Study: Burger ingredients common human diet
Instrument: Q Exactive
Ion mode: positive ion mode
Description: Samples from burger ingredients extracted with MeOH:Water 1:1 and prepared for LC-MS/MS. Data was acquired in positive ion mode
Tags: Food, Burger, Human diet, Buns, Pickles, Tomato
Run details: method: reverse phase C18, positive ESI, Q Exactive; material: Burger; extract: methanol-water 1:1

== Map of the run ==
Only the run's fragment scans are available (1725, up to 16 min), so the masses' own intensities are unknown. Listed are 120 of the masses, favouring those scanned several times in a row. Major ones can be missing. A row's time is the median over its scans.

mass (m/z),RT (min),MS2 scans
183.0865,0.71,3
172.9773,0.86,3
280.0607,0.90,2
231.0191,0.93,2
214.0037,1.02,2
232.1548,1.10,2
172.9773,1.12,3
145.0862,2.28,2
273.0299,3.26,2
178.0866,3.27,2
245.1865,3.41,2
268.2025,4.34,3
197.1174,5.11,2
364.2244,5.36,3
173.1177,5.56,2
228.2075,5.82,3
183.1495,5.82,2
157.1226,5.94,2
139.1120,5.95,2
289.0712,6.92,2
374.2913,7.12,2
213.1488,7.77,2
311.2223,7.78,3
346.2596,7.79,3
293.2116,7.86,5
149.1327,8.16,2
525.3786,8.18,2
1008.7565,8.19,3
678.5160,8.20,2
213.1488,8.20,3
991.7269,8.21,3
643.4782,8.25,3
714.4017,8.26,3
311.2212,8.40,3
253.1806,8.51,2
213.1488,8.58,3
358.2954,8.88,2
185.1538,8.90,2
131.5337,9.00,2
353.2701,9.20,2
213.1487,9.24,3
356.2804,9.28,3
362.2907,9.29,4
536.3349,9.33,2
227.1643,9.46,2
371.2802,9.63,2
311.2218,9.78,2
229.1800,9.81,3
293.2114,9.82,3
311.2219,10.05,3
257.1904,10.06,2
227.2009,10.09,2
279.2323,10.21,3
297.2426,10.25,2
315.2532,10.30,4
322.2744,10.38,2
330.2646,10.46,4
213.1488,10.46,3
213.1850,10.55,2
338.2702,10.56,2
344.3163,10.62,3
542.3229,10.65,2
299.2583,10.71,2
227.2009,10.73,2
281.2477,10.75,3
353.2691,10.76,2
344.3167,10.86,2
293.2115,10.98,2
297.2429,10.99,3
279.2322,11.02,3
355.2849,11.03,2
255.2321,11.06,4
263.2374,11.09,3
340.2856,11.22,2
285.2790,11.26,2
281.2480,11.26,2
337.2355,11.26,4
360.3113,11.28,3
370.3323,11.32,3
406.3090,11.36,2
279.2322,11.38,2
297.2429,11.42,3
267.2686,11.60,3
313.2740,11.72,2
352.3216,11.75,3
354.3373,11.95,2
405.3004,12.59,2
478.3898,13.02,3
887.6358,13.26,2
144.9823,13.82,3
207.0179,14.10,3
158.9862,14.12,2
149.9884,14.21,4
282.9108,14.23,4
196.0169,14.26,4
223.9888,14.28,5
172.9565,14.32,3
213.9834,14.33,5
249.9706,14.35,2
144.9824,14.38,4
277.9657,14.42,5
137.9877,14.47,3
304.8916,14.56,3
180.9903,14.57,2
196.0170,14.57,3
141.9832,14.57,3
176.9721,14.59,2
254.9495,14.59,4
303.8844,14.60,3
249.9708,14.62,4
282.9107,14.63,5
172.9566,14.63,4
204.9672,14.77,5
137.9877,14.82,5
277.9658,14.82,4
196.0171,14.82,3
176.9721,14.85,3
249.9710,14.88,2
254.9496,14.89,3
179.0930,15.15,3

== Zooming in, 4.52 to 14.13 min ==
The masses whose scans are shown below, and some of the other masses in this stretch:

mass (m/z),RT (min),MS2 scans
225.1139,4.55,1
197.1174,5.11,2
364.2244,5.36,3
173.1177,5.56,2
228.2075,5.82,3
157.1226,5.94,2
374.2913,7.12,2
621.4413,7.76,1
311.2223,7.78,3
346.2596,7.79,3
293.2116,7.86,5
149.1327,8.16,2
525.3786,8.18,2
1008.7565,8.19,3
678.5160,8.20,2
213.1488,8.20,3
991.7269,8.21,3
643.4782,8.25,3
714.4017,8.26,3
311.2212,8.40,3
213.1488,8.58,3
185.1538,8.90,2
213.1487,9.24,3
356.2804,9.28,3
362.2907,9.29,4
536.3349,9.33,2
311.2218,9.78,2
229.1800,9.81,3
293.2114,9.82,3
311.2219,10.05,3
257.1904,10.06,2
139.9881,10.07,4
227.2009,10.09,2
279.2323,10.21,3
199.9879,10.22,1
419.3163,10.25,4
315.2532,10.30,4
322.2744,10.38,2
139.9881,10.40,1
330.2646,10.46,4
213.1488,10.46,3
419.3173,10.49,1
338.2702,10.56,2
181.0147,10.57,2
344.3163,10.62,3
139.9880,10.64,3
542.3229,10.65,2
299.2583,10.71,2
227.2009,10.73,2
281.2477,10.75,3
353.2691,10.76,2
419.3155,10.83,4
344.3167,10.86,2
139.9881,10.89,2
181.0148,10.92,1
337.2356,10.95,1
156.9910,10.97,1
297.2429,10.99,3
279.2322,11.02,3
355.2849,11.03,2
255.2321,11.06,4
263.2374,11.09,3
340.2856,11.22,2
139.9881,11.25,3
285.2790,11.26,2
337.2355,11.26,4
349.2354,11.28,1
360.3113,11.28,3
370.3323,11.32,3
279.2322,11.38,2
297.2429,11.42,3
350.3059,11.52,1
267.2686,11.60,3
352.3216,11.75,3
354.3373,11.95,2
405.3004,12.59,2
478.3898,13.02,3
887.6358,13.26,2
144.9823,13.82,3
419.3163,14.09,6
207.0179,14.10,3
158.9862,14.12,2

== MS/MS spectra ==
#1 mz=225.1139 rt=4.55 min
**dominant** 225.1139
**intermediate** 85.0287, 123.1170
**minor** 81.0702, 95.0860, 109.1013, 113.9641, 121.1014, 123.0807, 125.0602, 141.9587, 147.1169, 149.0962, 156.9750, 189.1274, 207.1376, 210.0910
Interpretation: Low-mass fragments fit 149.0962 C10H13O+, 147.1169 C11H15+, 125.0602 C7H9O2+, 123.1170 C9H15+, 123.0807 C8H11O+, 121.1014 C9H13+, 109.1013 C8H13+, 95.0860 C7H11+, 85.0287 C4H5O2+, 81.0702 C6H9+.

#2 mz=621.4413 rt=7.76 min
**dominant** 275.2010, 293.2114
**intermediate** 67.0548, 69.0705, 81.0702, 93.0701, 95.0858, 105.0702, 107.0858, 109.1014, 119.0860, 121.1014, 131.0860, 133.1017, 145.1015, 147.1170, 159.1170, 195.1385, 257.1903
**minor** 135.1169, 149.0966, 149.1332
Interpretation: Low-mass fragments fit 159.1170 C12H15+, 149.1332 C11H17+, 149.0966 C10H13O+, 147.1170 C11H15+, 145.1015 C11H13+, 135.1169 C10H15+, 133.1017 C10H13+, 131.0860 C10H11+, 121.1014 C9H13+, 119.0860 C9H11+, 109.1014 C8H13+, 107.0858 C8H11+, 105.0702 C8H9+, 95.0858 C7H11+, 93.0701 C7H9+, 81.0702 C6H9+, 69.0705 C5H9+, 67.0548 C5H7+.

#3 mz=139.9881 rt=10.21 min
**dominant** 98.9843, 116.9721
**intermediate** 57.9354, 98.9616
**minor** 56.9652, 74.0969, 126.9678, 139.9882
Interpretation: Reads as inorganic or metal-containing ion.

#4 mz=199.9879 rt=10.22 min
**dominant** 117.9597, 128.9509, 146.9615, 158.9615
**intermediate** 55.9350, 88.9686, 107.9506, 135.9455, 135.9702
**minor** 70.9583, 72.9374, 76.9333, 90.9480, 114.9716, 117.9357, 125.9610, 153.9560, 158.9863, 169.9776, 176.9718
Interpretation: Reads as inorganic or metal-containing ion.

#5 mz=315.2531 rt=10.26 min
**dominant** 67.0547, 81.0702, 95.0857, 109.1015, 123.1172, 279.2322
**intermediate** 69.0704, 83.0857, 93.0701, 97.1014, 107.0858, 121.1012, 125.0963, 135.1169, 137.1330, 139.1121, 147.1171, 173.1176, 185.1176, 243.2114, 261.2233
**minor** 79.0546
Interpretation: C18H35O4+; most likely C18H34O4 as [M+H]+. No structure assigned. Class: Fatty Acyls.
Peak assignments:
279.2322 C18H31O2+ (2 H2O lost)
243.2114 C18H27+
185.1176 C10H17O3+ (C8H18O lost)
173.1176 C9H17O3+ (C9H18O lost)
147.1171 C11H15+
139.1121 C9H15O+ (C9H20O3 lost)
137.1330 C10H17+ (C8H18O4 lost)
135.1169 C10H15+
125.0963 C8H13O+ (C10H22O3 lost)
123.1172 C9H15+ (C9H20O4 lost)
121.1012 C9H13+
109.1015 C8H13+
107.0858 C8H11+
97.1014 C7H13+
95.0857 C7H11+
93.0701 C7H9+
83.0857 C6H11+
81.0702 C6H9+
79.0546 C6H7+
69.0704 C5H9+
67.0547 C5H7+

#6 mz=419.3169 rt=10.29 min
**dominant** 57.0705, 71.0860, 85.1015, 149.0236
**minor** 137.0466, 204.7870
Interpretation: Formula candidates: C26H43O4+ 0.74. Top candidate: [M+H]+ of C26H42O4. If C26H43O4+: fragment formulas: 149.0236 C8H5O3+, 85.1015 C6H13+, 71.0860 C5H11+, 57.0705 C4H9+.

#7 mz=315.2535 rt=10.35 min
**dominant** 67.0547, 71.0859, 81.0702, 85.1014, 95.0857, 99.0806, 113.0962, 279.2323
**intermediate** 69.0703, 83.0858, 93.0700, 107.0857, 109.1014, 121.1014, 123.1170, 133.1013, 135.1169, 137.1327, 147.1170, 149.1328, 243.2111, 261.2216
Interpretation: C18H35O4+; most likely C18H34O4 as [M+H]+. No structure assigned. Class: Fatty Acyls.
Peak assignments:
279.2323 C18H31O2+ (2 H2O lost)
261.2216 C18H29O+ (3 H2O lost)
243.2111 C18H27+
149.1328 C11H17+
147.1170 C11H15+
137.1327 C10H17+ (C8H18O4 lost)
135.1169 C10H15+
133.1013 C10H13+
123.1170 C9H15+ (C9H20O4 lost)
121.1014 C9H13+
113.0962 C7H13O+
109.1014 C8H13+
107.0857 C8H11+
99.0806 C6H11O+
95.0857 C7H11+
93.0700 C7H9+
85.1014 C6H13+
83.0858 C6H11+
81.0702 C6H9+
71.0859 C5H11+
69.0703 C5H9+
67.0547 C5H7+

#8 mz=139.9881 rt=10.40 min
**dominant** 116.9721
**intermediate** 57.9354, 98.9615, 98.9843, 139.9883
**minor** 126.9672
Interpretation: Reads as inorganic or metal-containing ion.

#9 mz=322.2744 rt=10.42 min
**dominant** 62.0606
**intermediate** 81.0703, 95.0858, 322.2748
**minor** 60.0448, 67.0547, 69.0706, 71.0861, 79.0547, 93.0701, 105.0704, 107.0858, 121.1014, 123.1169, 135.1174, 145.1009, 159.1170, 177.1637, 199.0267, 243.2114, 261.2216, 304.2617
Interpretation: A weak lead: NAE 18:3, C20H35NO2, [M+H]+.
Peak assignments:
322.2748 precursor
261.2216 C18H29O+ (C2H7NO lost)
243.2114 C18H27+
121.1014 C9H13+
95.0858 C7H11+
93.0701 C7H9+
81.0703 C6H9+
79.0547 C6H7+
67.0547 C5H7+
62.0606 C2H8NO+

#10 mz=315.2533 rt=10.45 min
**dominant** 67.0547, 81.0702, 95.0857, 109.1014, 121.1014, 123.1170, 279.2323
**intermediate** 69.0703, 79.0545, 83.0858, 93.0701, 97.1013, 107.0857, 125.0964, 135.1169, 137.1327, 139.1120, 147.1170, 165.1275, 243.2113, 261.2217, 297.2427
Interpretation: A weak lead: FA 18:1;O2, C18H34O4, [M+H]+.
Peak assignments:
297.2427 C18H33O3+ (H2O lost)
279.2323 C18H31O2+ (2 H2O lost)
261.2217 C18H29O+ (3 H2O lost)
243.2113 C18H27+
165.1275 C11H17O+
147.1170 C11H15+
139.1120 C9H15O+ (C9H20O3 lost)
137.1327 C10H17+ (C8H18O4 lost)
135.1169 C10H15+
125.0964 C8H13O+ (C10H22O3 lost)
123.1170 C9H15+ (C9H20O4 lost)
121.1014 C9H13+
109.1014 C8H13+
107.0857 C8H11+
97.1013 C7H13+
95.0857 C7H11+
93.0701 C7H9+
83.0858 C6H11+
81.0702 C6H9+
79.0545 C6H7+
69.0703 C5H9+
67.0547 C5H7+

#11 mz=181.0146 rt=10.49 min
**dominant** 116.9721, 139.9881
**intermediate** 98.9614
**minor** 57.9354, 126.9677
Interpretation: Reads as inorganic or metal-containing ion.

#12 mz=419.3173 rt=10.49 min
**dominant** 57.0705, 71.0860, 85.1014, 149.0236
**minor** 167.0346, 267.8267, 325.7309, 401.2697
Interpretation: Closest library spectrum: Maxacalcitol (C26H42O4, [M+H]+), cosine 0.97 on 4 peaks; too weak to name it. Formula candidates: C26H43O4+ 0.55. Top candidate: [M+H]+ of C26H42O4. If C26H43O4+: assigned ions: 149.0236 C8H5O3+, 85.1014 C6H13+, 71.0860 C5H11+, 57.0705 C4H9+.

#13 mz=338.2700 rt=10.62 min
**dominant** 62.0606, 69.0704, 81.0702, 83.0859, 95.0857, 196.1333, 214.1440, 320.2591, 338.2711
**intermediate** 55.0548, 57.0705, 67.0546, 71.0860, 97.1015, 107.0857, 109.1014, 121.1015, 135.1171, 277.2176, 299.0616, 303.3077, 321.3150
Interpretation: A weak lead: NAE 18:3;O, C20H35NO3, [M+H]+.
Peak assignments:
338.2711 precursor
320.2591 C20H34NO2+ (H2O lost)
277.2176 C18H29O2+ (C2H7NO lost)
214.1440 C11H20NO3+ (C9H16 lost)
196.1333 C11H18NO2+ (C9H18O lost)
135.1171 C10H15+
121.1015 C9H13+
109.1014 C8H13+
107.0857 C8H11+
97.1015 C7H13+
95.0857 C7H11+
83.0859 C6H11+
81.0702 C6H9+
71.0860 C5H11+
69.0704 C5H9+
67.0546 C5H7+
62.0606 C2H8NO+
57.0705 C4H9+
55.0548 C4H7+

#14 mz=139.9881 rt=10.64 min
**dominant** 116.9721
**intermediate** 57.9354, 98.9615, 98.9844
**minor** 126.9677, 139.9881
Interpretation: Reads as inorganic or metal-containing ion.

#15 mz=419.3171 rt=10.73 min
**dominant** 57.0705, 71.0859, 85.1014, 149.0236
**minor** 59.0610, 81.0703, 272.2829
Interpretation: Formula candidates: C26H43O4+ 0.66. Top candidate: [M+H]+ of C26H42O4. If C26H43O4+: assigned ions: 149.0236 C8H5O3+, 85.1014 C6H13+, 71.0859 C5H11+, 57.0705 C4H9+.

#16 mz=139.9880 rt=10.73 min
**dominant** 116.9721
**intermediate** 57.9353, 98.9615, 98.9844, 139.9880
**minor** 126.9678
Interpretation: Reads as inorganic or metal-containing ion.

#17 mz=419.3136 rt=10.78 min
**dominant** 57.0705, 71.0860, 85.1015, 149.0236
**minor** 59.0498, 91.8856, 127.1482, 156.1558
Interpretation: Formula candidates: C24H44NaO4+ 0.26. Low-mass fragments fit 85.1015 C6H13+, 71.0860 C5H11+, 57.0705 C4H9+.

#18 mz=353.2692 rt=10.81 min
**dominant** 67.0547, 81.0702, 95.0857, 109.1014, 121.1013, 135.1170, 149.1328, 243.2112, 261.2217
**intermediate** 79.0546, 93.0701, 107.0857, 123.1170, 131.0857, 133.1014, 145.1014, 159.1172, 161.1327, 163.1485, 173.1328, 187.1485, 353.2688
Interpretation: A weak lead: MG 18:3, C21H36O4, [M+H]+.
Peak assignments:
353.2688 precursor
261.2217 C18H29O+ (C3H8O3 lost)
243.2112 C18H27+
187.1485 C14H19+
173.1328 C13H17+
163.1485 C12H19+ (C9H18O4 lost)
161.1327 C12H17+ (C9H20O4 lost)
159.1172 C12H15+
149.1328 C11H17+
145.1014 C11H13+
135.1170 C10H15+
133.1014 C10H13+
131.0857 C10H11+
123.1170 C9H15+
121.1013 C9H13+
109.1014 C8H13+
107.0857 C8H11+
95.0857 C7H11+
93.0701 C7H9+
81.0702 C6H9+
79.0546 C6H7+
67.0547 C5H7+

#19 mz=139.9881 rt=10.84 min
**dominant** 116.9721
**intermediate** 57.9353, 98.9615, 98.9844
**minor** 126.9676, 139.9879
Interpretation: Reads as inorganic or metal-containing ion.

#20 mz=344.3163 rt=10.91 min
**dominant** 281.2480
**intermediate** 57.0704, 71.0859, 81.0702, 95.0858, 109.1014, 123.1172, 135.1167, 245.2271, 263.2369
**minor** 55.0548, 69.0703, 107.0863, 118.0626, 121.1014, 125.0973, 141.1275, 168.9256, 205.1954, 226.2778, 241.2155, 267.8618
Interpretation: C20H42NO3+; most likely C20H38O3 as [M+NH4]+. No structure assigned.
Peak assignments:
281.2480 C18H33O2+
263.2369 C18H31O+
245.2271 C18H29+
141.1275 C9H17O+
135.1167 C10H15+
125.0973 C8H13O+
123.1172 C9H15+
121.1014 C9H13+
109.1014 C8H13+
107.0863 C8H11+
95.0858 C7H11+
81.0702 C6H9+
71.0859 C5H11+
69.0703 C5H9+
57.0704 C4H9+
55.0548 C4H7+

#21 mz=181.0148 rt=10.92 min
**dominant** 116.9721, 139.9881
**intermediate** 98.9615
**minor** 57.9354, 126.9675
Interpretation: Reads as inorganic or metal-containing ion.

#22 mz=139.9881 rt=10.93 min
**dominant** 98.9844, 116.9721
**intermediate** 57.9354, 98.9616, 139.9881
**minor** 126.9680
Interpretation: Reads as inorganic or metal-containing ion.

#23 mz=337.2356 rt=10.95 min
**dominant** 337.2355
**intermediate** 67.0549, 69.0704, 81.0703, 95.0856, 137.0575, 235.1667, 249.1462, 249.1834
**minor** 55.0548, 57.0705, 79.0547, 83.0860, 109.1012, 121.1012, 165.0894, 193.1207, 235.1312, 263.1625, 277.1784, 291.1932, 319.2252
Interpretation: Tentative composition C18H34NaO4+. This scan alone may not settle the call.
Peak assignments:
337.2355 precursor
319.2252 C18H32NaO3+ (H2O lost)
291.1932 C16H28NaO3+ (C2H6O lost)
277.1784 C15H26NaO3+ (C3H8O lost)
263.1625 C14H24NaO3+ (C4H10O lost)
249.1834 C14H26NaO2+ (C4H8O2 lost)
249.1462 C13H22NaO3+ (C5H12O lost)
235.1667 C13H24NaO2+ (C5H10O2 lost)
235.1312 C12H20NaO3+ (C6H14O lost)
193.1207 C10H18NaO2+ (C8H16O2 lost)
165.0894 C8H14NaO2+ (C10H20O2 lost)
137.0575 C6H10NaO2+
121.1012 C9H13+
109.1012 C8H13+
95.0856 C7H11+
83.0860 C6H11+
81.0703 C6H9+
79.0547 C6H7+
69.0704 C5H9+
67.0549 C5H7+
57.0705 C4H9+
55.0548 C4H7+

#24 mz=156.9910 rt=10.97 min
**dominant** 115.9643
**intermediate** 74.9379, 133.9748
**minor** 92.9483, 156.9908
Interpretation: Reads as inorganic or metal-containing ion.

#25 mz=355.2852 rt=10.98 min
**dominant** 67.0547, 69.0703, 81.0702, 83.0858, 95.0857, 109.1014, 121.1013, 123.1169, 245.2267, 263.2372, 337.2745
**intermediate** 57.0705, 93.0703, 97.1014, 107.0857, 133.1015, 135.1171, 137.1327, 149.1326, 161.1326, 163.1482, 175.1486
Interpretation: C21H39O4+; most likely C21H38O4 as [M+H]+. No structure assigned.
Peak assignments:
337.2745 C21H37O3+ (H2O lost)
263.2372 C18H31O+ (C3H8O3 lost)
245.2267 C18H29+
175.1486 C13H19+
163.1482 C12H19+ (C9H20O4 lost)
161.1326 C12H17+
149.1326 C11H17+
137.1327 C10H17+
135.1171 C10H15+
133.1015 C10H13+
123.1169 C9H15+
121.1013 C9H13+
109.1014 C8H13+
107.0857 C8H11+
97.1014 C7H13+
95.0857 C7H11+
93.0703 C7H9+
83.0858 C6H11+
81.0702 C6H9+
69.0703 C5H9+
67.0547 C5H7+
57.0705 C4H9+

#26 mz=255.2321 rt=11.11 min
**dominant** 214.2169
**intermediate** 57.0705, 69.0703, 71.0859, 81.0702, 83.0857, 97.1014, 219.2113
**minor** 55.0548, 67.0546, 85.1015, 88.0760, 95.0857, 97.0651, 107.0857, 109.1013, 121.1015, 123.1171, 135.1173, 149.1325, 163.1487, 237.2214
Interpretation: Ion formula C16H31O2+; adduct and structure open. Much of the strong signal is not assigned to this ion.

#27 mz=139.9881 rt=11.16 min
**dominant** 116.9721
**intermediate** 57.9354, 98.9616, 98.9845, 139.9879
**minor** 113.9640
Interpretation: Reads as inorganic or metal-containing ion.

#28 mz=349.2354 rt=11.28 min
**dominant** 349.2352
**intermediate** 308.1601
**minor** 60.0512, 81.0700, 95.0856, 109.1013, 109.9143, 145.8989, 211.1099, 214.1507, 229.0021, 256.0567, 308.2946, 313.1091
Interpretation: Tentative composition C19H34NaO4+. Another ion of the same compound would help confirm this.

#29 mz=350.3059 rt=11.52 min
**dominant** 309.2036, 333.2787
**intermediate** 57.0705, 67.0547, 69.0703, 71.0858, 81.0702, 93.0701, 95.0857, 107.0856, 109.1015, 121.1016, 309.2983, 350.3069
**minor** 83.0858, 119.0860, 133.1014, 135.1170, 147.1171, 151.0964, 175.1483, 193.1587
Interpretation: Tentative composition C22H40NO2+.
Possible structures for C22H36O2 [M+NH4]+ (probability):
Ganaxolone, CC(=O)C1CCC2C3CCC4CC(C)(O)CCC4(C)C3CCC12C, p=12%
10-[3]-ladderane-decanoic acid, O=C(O)CCCCCCCCCC1CCC2C(C1)C1C3CCC3C21, p=4%
something else, p=84%
Peak assignments:
350.3069 precursor
333.2787 C22H37O2+ (NH3 lost)
193.1587 C13H21O+ (C9H19NO lost)
175.1483 C13H19+ (C9H21NO2 lost)
147.1171 C11H15+
135.1170 C10H15+
133.1014 C10H13+
121.1016 C9H13+
119.0860 C9H11+
109.1015 C8H13+
107.0856 C8H11+
95.0857 C7H11+
93.0701 C7H9+
83.0858 C6H11+
81.0702 C6H9+
71.0858 C5H11+
69.0703 C5H9+
67.0547 C5H7+
57.0705 C4H9+

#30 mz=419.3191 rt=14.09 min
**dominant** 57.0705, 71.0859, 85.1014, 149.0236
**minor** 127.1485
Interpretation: Formula candidates: C23H47O4S+ 0.64. Top candidate: [M+H]+ of C23H46O4S. If C23H47O4S+: assigned ions: 85.1014 C6H13+, 71.0859 C5H11+, 57.0705 C4H9+.

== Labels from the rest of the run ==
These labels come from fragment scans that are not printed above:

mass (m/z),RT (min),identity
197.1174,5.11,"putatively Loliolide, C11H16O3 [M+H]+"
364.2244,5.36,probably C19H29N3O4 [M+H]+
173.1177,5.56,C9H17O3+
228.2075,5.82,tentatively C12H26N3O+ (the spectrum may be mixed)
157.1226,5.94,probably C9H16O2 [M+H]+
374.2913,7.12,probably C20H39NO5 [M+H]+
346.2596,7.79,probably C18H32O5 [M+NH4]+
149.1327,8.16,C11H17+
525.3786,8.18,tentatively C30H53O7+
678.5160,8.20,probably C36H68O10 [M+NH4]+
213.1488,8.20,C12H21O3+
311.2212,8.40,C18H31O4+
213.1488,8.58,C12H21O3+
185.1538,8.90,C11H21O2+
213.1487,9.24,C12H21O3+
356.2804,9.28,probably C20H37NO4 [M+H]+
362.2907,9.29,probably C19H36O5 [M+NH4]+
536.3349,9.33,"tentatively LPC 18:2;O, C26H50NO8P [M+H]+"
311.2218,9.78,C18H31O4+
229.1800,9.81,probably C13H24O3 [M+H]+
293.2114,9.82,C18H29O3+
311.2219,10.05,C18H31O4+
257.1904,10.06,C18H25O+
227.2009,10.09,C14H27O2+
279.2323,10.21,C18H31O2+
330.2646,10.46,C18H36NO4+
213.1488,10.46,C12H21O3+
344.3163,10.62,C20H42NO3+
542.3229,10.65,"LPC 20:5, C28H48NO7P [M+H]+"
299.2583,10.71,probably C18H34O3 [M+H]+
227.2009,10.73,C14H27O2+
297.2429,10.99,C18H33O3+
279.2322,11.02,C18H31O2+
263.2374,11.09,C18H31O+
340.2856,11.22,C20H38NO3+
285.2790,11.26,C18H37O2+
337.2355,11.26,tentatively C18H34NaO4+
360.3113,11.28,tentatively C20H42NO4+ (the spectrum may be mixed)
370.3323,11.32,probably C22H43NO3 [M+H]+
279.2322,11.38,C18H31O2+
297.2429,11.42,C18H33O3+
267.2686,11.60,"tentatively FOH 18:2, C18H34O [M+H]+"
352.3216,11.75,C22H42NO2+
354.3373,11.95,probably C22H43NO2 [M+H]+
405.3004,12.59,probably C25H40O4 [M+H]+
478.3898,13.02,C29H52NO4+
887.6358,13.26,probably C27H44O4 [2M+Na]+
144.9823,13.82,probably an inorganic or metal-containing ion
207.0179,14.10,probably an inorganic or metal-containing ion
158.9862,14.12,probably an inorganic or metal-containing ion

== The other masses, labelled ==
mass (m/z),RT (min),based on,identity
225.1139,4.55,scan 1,unassigned
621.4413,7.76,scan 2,unassigned
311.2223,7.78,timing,probably [M+H-H2O]+ of the molecule that gives 346.2596 (C18H32O5)
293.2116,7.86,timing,probably [M+H-2H2O]+ of the molecule that gives 346.2596 (C18H32O5)
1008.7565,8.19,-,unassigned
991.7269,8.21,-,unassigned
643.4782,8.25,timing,probably [M+H-H2O]+ of the molecule that gives 678.5160 (C36H68O10)
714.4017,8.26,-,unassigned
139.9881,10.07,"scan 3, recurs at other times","probably an inorganic or metal-containing ion (perhaps background, or a peak's tail)"
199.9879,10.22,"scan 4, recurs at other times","probably an inorganic or metal-containing ion (perhaps background, or a peak's tail)"
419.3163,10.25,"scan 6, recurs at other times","unassigned (perhaps background, or a peak's tail)"
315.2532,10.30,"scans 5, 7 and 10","tentatively FA 18:1;O2, C18H34O4 [M+H]+"
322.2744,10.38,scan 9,"tentatively NAE 18:3, C20H35NO2 [M+H]+"
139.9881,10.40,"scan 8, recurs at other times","probably an inorganic or metal-containing ion (perhaps background, or a peak's tail)"
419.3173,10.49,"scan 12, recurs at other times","unassigned (perhaps background, or a peak's tail)"
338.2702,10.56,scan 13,"tentatively NAE 18:3;O, C20H35NO3 [M+H]+"
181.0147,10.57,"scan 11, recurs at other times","probably an inorganic or metal-containing ion (perhaps background, or a peak's tail)"
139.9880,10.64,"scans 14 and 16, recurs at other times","probably an inorganic or metal-containing ion (perhaps background, or a peak's tail)"
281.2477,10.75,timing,probably [M+H-H2O]+ of the molecule that gives 299.2583 (C18H34O3)
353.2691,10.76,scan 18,"tentatively MG 18:3, C21H36O4 [M+H]+"
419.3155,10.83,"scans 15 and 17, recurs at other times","unassigned (perhaps background, or a peak's tail)"
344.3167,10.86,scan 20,probably C20H38O3 [M+NH4]+
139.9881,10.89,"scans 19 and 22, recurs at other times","probably an inorganic or metal-containing ion (perhaps background, or a peak's tail)"
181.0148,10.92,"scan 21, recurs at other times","probably an inorganic or metal-containing ion (perhaps background, or a peak's tail)"
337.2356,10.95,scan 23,tentatively C18H34NaO4+
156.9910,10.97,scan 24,probably an inorganic or metal-containing ion
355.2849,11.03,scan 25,probably C21H38O4 [M+H]+
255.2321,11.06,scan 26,probably C16H31O2+ (the spectrum may be mixed)
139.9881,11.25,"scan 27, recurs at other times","probably an inorganic or metal-containing ion (perhaps background, or a peak's tail)"
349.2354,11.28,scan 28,tentatively C19H34NaO4+
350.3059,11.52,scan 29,tentatively C22H40NO2+
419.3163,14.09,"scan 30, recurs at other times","unassigned (perhaps background, or a peak's tail)"

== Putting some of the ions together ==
- At 7.79 min, 3 masses probably come from one molecule, C18H32O5: 346.2596 [M+NH4]+, 311.2223 [M+H-H2O]+ and 293.2116 [M+H-2H2O]+.
- At 8.20 min, 2 masses probably come from one molecule, C36H68O10: 678.5160 [M+NH4]+ and 643.4782 [M+H-H2O]+.
- At 10.71 min, 2 masses probably come from one molecule, C18H34O3: 299.2583 [M+H]+ and 281.2477 [M+H-H2O]+.